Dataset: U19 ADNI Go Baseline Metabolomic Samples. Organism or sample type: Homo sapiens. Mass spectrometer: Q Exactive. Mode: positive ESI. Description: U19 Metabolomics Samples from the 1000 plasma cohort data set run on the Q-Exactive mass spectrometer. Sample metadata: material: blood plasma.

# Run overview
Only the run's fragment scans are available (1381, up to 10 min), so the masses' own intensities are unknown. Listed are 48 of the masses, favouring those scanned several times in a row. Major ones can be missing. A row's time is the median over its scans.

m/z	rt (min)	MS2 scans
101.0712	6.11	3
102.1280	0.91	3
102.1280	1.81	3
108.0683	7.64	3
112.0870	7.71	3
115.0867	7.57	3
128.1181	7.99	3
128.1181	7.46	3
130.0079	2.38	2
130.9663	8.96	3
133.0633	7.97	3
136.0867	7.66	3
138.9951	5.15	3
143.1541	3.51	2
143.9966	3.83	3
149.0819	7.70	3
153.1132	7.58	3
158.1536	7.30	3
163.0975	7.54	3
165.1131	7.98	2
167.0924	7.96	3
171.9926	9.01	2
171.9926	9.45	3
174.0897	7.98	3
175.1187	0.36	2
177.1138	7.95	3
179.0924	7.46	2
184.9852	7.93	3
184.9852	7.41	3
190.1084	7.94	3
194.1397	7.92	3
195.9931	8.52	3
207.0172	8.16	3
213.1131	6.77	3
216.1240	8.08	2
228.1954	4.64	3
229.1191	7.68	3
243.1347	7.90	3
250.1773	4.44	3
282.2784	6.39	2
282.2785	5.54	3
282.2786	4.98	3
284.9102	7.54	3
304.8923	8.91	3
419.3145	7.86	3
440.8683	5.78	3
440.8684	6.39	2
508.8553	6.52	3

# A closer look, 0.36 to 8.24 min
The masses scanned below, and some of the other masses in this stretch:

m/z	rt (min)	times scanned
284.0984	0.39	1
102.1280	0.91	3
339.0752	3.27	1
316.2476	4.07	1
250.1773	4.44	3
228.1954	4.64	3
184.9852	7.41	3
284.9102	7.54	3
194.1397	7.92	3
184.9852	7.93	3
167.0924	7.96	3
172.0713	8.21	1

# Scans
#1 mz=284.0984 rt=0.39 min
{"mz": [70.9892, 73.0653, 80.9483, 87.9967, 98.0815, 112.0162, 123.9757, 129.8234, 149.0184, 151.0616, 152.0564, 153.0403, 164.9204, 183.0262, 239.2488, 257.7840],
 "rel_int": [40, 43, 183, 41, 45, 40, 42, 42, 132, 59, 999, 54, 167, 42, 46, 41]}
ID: Ion formula C10H14N5O5+; adduct and structure open.
Candidates for C10H13N5O5 [M+H]+, with the chance of each:
- Guanosine, Nc1nc2c(ncn2C2OC(CO)C(O)C2O)c(=O)[nH]1 (0.10)
- Crotonoside, Nc1nc(O)nc2c1ncn2C1OC(CO)C(O)C1O (0.05)
- something else (0.85)
Annotated peaks:
- m/z 73.0653 C4H9O+
- m/z 149.0184 C3H5N2O5+ loss of C7H9N3
- m/z 151.0616 C6H7N4O+ loss of C4H7NO4
- m/z 152.0564 C5H6N5O+ loss of C5H8O4
- m/z 153.0403 C5H5N4O2+ loss of C5H9NO3

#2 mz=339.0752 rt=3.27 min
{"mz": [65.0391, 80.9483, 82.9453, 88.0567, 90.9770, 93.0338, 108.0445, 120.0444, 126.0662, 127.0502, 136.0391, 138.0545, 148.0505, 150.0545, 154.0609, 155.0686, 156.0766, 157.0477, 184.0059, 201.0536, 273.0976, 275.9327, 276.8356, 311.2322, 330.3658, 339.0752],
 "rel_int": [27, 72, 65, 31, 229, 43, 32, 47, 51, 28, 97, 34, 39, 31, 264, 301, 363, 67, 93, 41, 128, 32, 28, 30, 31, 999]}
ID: Ion C13H15N4O5S+, likely [M+H]+ of C13H14N4O5S; structure open. Class: Benzene and substituted derivatives.
Candidates for C13H14N4O5S [M+H]+, with the chance of each:
- COc1cc(NS(=O)(=O)c2ccc(NC=O)cc2)nc(OC)n1 (0.48)
- COc1cc(OC)nc(NS(=O)(=O)c2ccc(NC=O)cc2)n1 (in silico) (0.07)
- something else (0.45)
Annotated peaks:
- m/z 65.0391 C5H5+
- m/z 93.0338 C6H5O+
- m/z 108.0445 C6H6NO+
- m/z 120.0444 C7H6NO+
- m/z 126.0662 C5H8N3O+
- m/z 127.0502 C5H7N2O2+
- m/z 136.0391 C7H6NO2+
- m/z 138.0545 C7H8NO2+
- m/z 148.0505 C7H6N3O+ loss of C6H9NO4S
- m/z 150.0545 C8H8NO2+ loss of C5H7N3O3S
- m/z 154.0609 C6H8N3O2+ loss of C7H7NO3S
- m/z 155.0686 C6H9N3O2+•
- m/z 156.0766 C6H10N3O2+ loss of C7H5NO3S
- m/z 157.0477 C5H7N3O3+•
- m/z 184.0059 C7H6NO3S+ loss of C6H9N3O2
- m/z 273.0976 C13H13N4O3+ loss of H2O2S
- m/z 339.0752 precursor

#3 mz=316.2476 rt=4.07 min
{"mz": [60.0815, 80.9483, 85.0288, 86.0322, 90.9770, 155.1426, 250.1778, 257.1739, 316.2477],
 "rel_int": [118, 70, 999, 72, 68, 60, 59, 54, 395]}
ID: Ion formula C17H34NO4+; adduct and structure open. Class: Fatty Acyls.
Annotated peaks:
- m/z 60.0815 C3H10N+
- m/z 85.0288 C4H5O2+
- m/z 155.1426 C10H19O+ loss of C7H15NO3
- m/z 257.1739 C14H25O4+ loss of C3H9N
- m/z 316.2477 precursor

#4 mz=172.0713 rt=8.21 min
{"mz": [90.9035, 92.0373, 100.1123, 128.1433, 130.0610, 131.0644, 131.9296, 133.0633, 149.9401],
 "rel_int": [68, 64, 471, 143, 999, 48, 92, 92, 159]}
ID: Ion C6H10N3O3+, likely [M+H]+ of C6H9N3O3; structure open.
Candidates for C6H9N3O3 [M+H]+, with the chance of each:
- 1-[2-(nitromethylidene)imidazolidin-1-yl]ethanone, CC(=O)N1CCNC1=C[N+](=O)[O-] (0.11)
- something else (0.89)
Annotated peaks:
- m/z 130.0610 C4H8N3O2+ loss of C2H2O

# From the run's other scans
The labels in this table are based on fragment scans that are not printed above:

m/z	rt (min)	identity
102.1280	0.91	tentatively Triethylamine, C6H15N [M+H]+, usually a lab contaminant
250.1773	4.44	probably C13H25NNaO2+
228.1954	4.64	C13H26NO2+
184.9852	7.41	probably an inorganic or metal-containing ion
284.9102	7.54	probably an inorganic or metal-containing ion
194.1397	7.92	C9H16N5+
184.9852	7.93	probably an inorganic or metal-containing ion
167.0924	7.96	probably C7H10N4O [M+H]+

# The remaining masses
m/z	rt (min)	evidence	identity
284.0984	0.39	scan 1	C10H14N5O5+
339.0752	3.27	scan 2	probably C13H14N4O5S [M+H]+
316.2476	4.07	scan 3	C17H34NO4+
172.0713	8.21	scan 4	probably C6H9N3O3 [M+H]+